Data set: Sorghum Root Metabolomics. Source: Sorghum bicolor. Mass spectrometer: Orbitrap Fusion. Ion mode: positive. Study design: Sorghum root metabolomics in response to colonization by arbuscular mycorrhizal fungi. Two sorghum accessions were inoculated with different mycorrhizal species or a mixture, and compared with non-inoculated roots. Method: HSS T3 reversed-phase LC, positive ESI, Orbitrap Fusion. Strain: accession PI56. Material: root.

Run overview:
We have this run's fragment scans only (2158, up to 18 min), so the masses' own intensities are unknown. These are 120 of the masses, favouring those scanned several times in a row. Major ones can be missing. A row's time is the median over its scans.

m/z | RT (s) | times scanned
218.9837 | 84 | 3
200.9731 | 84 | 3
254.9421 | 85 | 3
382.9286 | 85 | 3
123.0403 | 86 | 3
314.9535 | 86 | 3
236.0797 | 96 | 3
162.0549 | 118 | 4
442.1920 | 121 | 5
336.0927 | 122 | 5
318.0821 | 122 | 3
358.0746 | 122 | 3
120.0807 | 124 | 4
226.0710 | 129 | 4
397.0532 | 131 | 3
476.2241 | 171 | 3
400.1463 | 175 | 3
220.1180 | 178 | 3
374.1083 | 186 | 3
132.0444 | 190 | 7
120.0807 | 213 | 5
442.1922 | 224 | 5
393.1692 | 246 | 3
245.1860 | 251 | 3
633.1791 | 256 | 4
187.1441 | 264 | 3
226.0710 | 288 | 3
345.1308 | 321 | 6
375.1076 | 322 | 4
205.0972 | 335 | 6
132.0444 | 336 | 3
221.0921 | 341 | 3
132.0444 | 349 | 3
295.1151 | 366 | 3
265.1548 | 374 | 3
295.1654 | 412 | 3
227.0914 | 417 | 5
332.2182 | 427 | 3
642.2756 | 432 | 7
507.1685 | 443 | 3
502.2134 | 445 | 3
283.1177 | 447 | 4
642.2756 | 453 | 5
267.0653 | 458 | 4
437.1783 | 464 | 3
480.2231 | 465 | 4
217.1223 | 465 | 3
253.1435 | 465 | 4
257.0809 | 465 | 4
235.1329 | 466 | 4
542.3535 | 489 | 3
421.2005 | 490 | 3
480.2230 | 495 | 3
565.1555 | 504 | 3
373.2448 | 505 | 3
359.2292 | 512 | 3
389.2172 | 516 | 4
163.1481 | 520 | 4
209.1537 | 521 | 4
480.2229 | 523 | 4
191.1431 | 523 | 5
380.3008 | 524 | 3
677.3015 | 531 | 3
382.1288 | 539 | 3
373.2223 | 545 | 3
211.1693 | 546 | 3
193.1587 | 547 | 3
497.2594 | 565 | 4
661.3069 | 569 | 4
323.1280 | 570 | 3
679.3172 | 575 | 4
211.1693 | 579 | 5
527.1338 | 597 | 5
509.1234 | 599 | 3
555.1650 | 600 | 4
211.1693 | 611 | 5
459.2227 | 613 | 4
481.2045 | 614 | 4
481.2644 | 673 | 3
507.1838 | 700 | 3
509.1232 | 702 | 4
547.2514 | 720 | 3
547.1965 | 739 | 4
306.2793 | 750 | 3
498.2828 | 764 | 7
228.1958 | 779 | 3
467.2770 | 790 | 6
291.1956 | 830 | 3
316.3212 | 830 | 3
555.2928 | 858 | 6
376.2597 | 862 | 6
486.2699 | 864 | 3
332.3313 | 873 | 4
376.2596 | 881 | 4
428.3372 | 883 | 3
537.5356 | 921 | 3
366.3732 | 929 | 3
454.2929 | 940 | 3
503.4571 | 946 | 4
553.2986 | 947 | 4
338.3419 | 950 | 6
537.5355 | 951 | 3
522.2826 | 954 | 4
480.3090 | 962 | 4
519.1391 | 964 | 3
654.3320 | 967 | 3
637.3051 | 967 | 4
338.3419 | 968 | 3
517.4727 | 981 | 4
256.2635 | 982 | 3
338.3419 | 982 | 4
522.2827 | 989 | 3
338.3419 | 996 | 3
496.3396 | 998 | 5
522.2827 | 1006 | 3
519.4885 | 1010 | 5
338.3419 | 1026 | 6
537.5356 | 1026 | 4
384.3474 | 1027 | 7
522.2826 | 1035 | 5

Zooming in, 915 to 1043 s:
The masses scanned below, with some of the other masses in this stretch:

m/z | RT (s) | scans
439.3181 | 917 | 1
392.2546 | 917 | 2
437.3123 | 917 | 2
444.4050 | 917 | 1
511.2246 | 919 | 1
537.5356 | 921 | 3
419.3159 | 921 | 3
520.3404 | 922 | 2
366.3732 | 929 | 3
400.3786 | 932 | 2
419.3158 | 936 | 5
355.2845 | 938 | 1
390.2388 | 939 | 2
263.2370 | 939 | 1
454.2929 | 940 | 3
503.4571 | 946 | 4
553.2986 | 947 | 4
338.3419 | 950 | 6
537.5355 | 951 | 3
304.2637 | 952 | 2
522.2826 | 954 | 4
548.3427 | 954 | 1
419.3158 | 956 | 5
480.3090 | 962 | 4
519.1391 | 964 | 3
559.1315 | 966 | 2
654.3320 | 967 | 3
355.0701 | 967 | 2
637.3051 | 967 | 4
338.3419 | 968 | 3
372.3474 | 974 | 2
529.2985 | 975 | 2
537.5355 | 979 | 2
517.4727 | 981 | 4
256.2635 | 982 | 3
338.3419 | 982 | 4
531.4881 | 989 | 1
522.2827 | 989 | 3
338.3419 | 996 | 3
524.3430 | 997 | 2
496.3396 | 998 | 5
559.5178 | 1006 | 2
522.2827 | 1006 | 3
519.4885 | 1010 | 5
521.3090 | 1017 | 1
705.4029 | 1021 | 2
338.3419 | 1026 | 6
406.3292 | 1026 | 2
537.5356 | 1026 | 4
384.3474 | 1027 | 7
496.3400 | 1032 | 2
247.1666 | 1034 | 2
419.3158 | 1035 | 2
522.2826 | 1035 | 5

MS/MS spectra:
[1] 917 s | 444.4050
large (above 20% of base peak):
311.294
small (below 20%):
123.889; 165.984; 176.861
Ion formula C26H54NO4+; adduct and structure open.

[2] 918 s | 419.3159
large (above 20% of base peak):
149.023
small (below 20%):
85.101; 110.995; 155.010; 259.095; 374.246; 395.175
Likely formula C26H42O4 ([M+H]+, ion C26H43O4+). Likely class: Benzene and substituted derivatives.
Assigned peaks:
- 85.101 = C6H13+
- 149.023 = C8H5O3+

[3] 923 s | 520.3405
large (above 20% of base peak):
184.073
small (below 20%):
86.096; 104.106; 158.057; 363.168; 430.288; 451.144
Level 3: LPC 18:2 | C26H50NO7P | [M+H]+.
Assigned peaks:
- 86.096 = C5H12N+
- 104.106 = C5H14NO+
- 158.057 = C3H13NO4P+
- 184.073 = C5H15NO4P+

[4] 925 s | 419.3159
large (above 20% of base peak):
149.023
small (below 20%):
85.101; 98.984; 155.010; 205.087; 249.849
Likely formula C26H42O4 ([M+H]+, ion C26H43O4+). Likely class: Benzene and substituted derivatives.
Assigned peaks:
- 85.101 = C6H13+
- 149.023 = C8H5O3+

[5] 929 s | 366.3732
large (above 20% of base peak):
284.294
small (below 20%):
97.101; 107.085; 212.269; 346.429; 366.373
Ion formula C24H48NO+; adduct and structure open.
Assigned peaks:
- 284.294 = C18H38NO+ (loss of C6H10)
- 366.373 = precursor

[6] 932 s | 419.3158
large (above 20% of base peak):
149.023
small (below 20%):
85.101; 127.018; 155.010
Likely formula C26H42O4 ([M+H]+, ion C26H43O4+). Likely class: Benzene and substituted derivatives.
Assigned peaks:
- 85.101 = C6H13+
- 149.023 = C8H5O3+

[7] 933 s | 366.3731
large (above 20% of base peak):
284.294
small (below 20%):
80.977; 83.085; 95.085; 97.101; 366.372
Likely formula C24H47NO ([M+H]+, ion C24H48NO+).
Chance of each structure for C24H47NO [M+H]+:
- N-cyclohexyloctadecanamide, CCCCCCCCCCCCCCCCCC(=O)NC1CCCCC1 0.13
- N-(3-ethylcyclobutyl)octadecanamide, CCCCCCCCCCCCCCCCCC(=O)NC1CC(CC)C1 0.04
- not listed 0.83
Assigned peaks:
- 83.085 = C6H11+
- 284.294 = C18H38NO+ (loss of C6H10)
- 366.372 = precursor

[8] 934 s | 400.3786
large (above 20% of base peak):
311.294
Ion formula C24H50NO3+; adduct and structure open.
Assigned peaks:
- 311.294 = C20H39O2+ (loss of C4H11NO)

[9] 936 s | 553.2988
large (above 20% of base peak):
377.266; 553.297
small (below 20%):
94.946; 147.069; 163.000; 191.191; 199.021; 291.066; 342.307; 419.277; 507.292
Likely formula C27H46O10 ([M+Na]+, ion C27H46NaO10+).
Chance of each structure for C27H46O10 [M+Na]+:
- CCCCCC=CCC=CCCCCCCCC(=O)OCC(O)COC1OC(C(=O)O)C(O)C(O)C1O 0.20
- not listed 0.80
Assigned peaks:
- 163.000 = C6H4NaO4+
- 199.021 = C6H8NaO6+
- 377.266 = C21H38NaO4+
- 419.277 = C25H39O5+
- 507.292 = C26H44NaO8+ (loss of CH2O2)
- 553.297 = precursor

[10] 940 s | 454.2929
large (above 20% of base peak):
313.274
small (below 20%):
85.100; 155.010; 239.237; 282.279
Fragments are those of a lysophosphatidylethanolamine. Mass fits LPE 16:0, C21H44NO7P, as [M+H]+.
Assigned peaks:
- 155.010 = C3H8O5P+

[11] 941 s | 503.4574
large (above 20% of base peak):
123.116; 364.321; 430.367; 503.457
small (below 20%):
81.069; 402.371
C32H59N2O2+ fits the precursor's mass; [M+H]+ of C32H58N2O2. Structure not assigned.
Assigned peaks:
- 123.116 = C9H15+
- 364.321 = C23H42NO2+
- 430.367 = C28H48NO2+ (loss of C4H11N)
- 503.457 = precursor

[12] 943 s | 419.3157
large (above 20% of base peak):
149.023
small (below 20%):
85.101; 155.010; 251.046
Likely formula C26H42O4 ([M+H]+, ion C26H43O4+). Likely class: Benzene and substituted derivatives.
Assigned peaks:
- 85.101 = C6H13+
- 149.023 = C8H5O3+

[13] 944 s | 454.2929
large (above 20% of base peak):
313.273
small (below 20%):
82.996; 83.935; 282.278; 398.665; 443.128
Level 3: LPE 16:0 | C21H44NO7P | [M+H]+. The spectrum gives chain length, not branching or attachment site.
Assigned peaks:
- 282.278 = C18H36NO+
- 313.273 = C19H37O3+

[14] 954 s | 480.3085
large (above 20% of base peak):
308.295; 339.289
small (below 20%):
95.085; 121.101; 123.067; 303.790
lysophosphatidylethanolamine; LPE 18:1; C23H46NO7P; [M+H]+. The chain is known only by its carbons and double bonds.
Assigned peaks:
- 95.085 = C7H11+
- 121.101 = C9H13+

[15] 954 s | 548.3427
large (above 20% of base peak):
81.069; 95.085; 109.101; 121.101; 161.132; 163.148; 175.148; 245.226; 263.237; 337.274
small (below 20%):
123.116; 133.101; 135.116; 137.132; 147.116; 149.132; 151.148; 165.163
Likely formula C27H46O10 ([M+NH4]+, ion C27H50NO10+). Likely class: Fatty Acyls.
Assigned peaks:
- 81.069 = C6H9+
- 95.085 = C7H11+
- 109.101 = C8H13+
- 121.101 = C9H13+
- 123.116 = C9H15+
- 133.101 = C10H13+
- 135.116 = C10H15+
- 137.132 = C10H17+
- 147.116 = C11H15+
- 149.132 = C11H17+
- 151.148 = C11H19+
- 161.132 = C12H17+
- 163.148 = C12H19+
- 165.163 = C12H21+
- 175.148 = C13H19+
- 245.226 = C18H29+
- 263.237 = C18H31O+

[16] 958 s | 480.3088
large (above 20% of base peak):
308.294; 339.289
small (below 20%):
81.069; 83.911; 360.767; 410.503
LPE 18:1, C23H46NO7P, [M+H]+; lysophosphatidylethanolamine by its class-specific fragments.
Assigned peaks:
- 81.069 = C6H9+
- 308.294 = C20H38NO+

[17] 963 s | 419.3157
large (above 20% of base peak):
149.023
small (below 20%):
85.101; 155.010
Likely formula C26H42O4 ([M+H]+, ion C26H43O4+). Likely class: Benzene and substituted derivatives.
Assigned peaks:
- 85.101 = C6H13+
- 149.023 = C8H5O3+

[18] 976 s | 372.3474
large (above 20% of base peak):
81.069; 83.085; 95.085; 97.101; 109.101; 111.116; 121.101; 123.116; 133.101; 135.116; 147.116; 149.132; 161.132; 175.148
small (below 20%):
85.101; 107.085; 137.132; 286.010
Ion formula C22H46NO3+; adduct and structure open.
Assigned peaks:
- 81.069 = C6H9+
- 83.085 = C6H11+
- 85.101 = C6H13+
- 95.085 = C7H11+
- 97.101 = C7H13+
- 107.085 = C8H11+
- 109.101 = C8H13+
- 111.116 = C8H15+
- 121.101 = C9H13+
- 123.116 = C9H15+
- 133.101 = C10H13+
- 135.116 = C10H15+
- 137.132 = C10H17+
- 147.116 = C11H15+
- 149.132 = C11H17+
- 161.132 = C12H17+
- 175.148 = C13H19+

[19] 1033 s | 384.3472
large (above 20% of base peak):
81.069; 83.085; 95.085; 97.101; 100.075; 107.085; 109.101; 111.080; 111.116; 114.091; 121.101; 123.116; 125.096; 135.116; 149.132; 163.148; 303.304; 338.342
Likely formula C23H45NO3 ([M+H]+, ion C23H46NO3+). Likely class: Fatty Acyls.
Chance of each structure for C23H45NO3 [M+H]+:
- 23-amino-23-oxotricosanoic acid, NC(=O)CCCCCCCCCCCCCCCCCCCCCC(=O)O 0.13
- not listed 0.87
Assigned peaks:
- 81.069 = C6H9+
- 83.085 = C6H11+
- 95.085 = C7H11+
- 97.101 = C7H13+
- 100.075 = C5H10NO+
- 107.085 = C8H11+
- 109.101 = C8H13+
- 111.080 = C7H11O+
- 111.116 = C8H15+
- 114.091 = C6H12NO+
- 121.101 = C9H13+
- 123.116 = C9H15+
- 125.096 = C8H13O+
- 135.116 = C10H15+
- 149.132 = C11H17+
- 163.148 = C12H19+
- 303.304 = C22H39+

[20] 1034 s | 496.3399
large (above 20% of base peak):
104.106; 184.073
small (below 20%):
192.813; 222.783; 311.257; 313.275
Fragments are those of a lysophosphatidylcholine. Mass fits LPC 16:0, C24H50NO7P, as [M+H]+. Branching and the place of the chain on the backbone are not determined.
Assigned peaks:
- 104.106 = C5H14NO+
- 184.073 = C5H15NO4P+
- 311.257 = C19H35O3+

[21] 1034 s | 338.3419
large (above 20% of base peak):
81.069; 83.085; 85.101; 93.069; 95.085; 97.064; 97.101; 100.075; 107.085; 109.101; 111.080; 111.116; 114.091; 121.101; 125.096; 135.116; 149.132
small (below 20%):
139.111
Ion formula C22H44NO+; adduct and structure open. Likely class: Fatty Acyls.
Assigned peaks:
- 81.069 = C6H9+
- 83.085 = C6H11+
- 85.101 = C6H13+
- 93.069 = C7H9+
- 95.085 = C7H11+
- 97.064 = C6H9O+
- 97.101 = C7H13+
- 100.075 = C5H10NO+
- 107.085 = C8H11+
- 109.101 = C8H13+
- 111.080 = C7H11O+
- 111.116 = C8H15+
- 114.091 = C6H12NO+
- 121.101 = C9H13+
- 125.096 = C8H13O+
- 135.116 = C10H15+
- 139.111 = C9H15O+
- 149.132 = C11H17+

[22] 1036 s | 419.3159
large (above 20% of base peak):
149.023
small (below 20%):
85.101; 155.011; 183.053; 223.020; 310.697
Likely formula C26H42O4 ([M+H]+, ion C26H43O4+). Likely class: Benzene and substituted derivatives.
Assigned peaks:
- 85.101 = C6H13+
- 149.023 = C8H5O3+

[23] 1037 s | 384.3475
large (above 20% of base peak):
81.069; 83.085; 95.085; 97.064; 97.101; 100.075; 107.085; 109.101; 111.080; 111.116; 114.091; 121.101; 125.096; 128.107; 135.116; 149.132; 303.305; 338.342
Likely formula C23H45NO3 ([M+H]+, ion C23H46NO3+). Likely class: Fatty Acyls.
Chance of each structure for C23H45NO3 [M+H]+:
- 23-amino-23-oxotricosanoic acid, NC(=O)CCCCCCCCCCCCCCCCCCCCCC(=O)O 0.13
- not listed 0.87
Assigned peaks:
- 81.069 = C6H9+
- 83.085 = C6H11+
- 95.085 = C7H11+
- 97.064 = C6H9O+
- 97.101 = C7H13+
- 100.075 = C5H10NO+
- 107.085 = C8H11+
- 109.101 = C8H13+
- 111.080 = C7H11O+
- 111.116 = C8H15+
- 114.091 = C6H12NO+
- 121.101 = C9H13+
- 125.096 = C8H13O+
- 128.107 = C7H14NO+
- 135.116 = C10H15+
- 149.132 = C11H17+

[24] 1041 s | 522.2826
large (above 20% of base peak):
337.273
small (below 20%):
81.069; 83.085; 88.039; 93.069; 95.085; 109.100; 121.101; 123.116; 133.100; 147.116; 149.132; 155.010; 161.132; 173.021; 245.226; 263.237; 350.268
Ion formula C24H45NO9P+; adduct and structure open. Likely class: Glycerophospholipids.
Assigned peaks:
- 81.069 = C6H9+
- 83.085 = C6H11+
- 88.039 = C3H6NO2+
- 93.069 = C7H9+
- 95.085 = C7H11+
- 109.100 = C8H13+
- 121.101 = C9H13+
- 123.116 = C9H15+
- 147.116 = C11H15+
- 263.237 = C18H31O+
- 337.273 = C21H37O3+
- 350.268 = C21H36NO3+

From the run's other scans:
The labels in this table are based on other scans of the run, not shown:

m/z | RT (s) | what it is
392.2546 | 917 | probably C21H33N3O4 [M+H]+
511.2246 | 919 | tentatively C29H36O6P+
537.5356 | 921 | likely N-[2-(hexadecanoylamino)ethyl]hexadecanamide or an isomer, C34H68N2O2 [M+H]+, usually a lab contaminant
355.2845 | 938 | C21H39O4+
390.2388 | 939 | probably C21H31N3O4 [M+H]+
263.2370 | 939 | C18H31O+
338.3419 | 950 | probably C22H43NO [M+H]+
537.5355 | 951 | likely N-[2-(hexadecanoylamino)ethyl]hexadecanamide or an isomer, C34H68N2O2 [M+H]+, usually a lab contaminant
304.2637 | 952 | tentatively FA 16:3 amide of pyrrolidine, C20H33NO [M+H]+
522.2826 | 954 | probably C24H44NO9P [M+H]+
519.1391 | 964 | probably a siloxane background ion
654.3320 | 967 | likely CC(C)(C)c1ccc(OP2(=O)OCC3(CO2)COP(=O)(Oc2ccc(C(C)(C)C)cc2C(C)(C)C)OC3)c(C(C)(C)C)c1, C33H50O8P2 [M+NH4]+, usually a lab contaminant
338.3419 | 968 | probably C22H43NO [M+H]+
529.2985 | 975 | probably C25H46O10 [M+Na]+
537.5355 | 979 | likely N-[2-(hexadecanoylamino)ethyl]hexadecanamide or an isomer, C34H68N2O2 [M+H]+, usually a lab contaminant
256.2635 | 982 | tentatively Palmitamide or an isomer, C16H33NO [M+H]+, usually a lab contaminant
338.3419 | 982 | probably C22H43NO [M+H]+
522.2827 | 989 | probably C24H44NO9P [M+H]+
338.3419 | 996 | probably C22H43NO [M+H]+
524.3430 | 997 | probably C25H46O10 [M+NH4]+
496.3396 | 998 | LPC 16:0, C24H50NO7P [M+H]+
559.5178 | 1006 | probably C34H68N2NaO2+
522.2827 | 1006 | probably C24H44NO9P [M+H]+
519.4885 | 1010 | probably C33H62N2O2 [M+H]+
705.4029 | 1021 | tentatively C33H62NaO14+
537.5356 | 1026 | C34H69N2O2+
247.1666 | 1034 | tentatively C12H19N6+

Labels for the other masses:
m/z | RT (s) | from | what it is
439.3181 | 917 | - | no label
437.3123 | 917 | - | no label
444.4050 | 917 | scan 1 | probably C26H54NO4+
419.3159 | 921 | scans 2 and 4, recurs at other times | probably C26H42O4 [M+H]+ (perhaps background, or a peak's tail)
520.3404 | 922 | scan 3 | LPC 18:2, C26H50NO7P [M+H]+
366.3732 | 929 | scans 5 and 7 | probably C24H47NO [M+H]+
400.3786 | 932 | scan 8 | C24H50NO3+
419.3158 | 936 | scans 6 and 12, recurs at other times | probably C26H42O4 [M+H]+ (perhaps background, or a peak's tail)
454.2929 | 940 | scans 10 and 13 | LPE 16:0, C21H44NO7P [M+H]+
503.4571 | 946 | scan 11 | probably C32H58N2O2 [M+H]+
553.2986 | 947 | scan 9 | probably C27H46O10 [M+Na]+
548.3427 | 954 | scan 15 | probably C27H46O10 [M+NH4]+
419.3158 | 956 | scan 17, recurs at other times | probably C26H42O4 [M+H]+ (perhaps background, or a peak's tail)
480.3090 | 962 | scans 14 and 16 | LPE 18:1, C23H46NO7P [M+H]+
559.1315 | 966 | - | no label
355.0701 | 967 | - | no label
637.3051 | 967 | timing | probably [M+H]+ of the molecule that gives 654.3320 (C33H50O8P2), usually a lab contaminant
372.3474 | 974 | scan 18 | C22H46NO3+
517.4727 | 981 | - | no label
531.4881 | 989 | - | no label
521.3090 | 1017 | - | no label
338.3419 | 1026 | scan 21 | C22H44NO+
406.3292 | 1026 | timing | probably [M+Na]+ of the molecule that gives 384.3474 (C23H45NO3)
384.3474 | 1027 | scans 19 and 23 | probably C23H45NO3 [M+H]+
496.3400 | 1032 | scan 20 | LPC 16:0, C24H50NO7P [M+H]+
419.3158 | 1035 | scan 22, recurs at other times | probably C26H42O4 [M+H]+ (perhaps background, or a peak's tail)
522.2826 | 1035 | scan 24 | C24H45NO9P+

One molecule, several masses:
- At 967 s, 2 masses probably come from one molecule, likely CC(C)(C)c1ccc(OP2(=O)OCC3(CO2)COP(=O)(Oc2ccc(C(C)(C)C)cc2C(C)(C)C)OC3)c(C(C)(C)C)c1 (C33H50O8P2), usually a lab contaminant: 654.3320 [M+NH4]+ and 637.3051 [M+H]+.
- At 1027 s, 2 masses probably come from one molecule, C23H45NO3: 384.3474 [M+H]+ and 406.3292 [M+Na]+.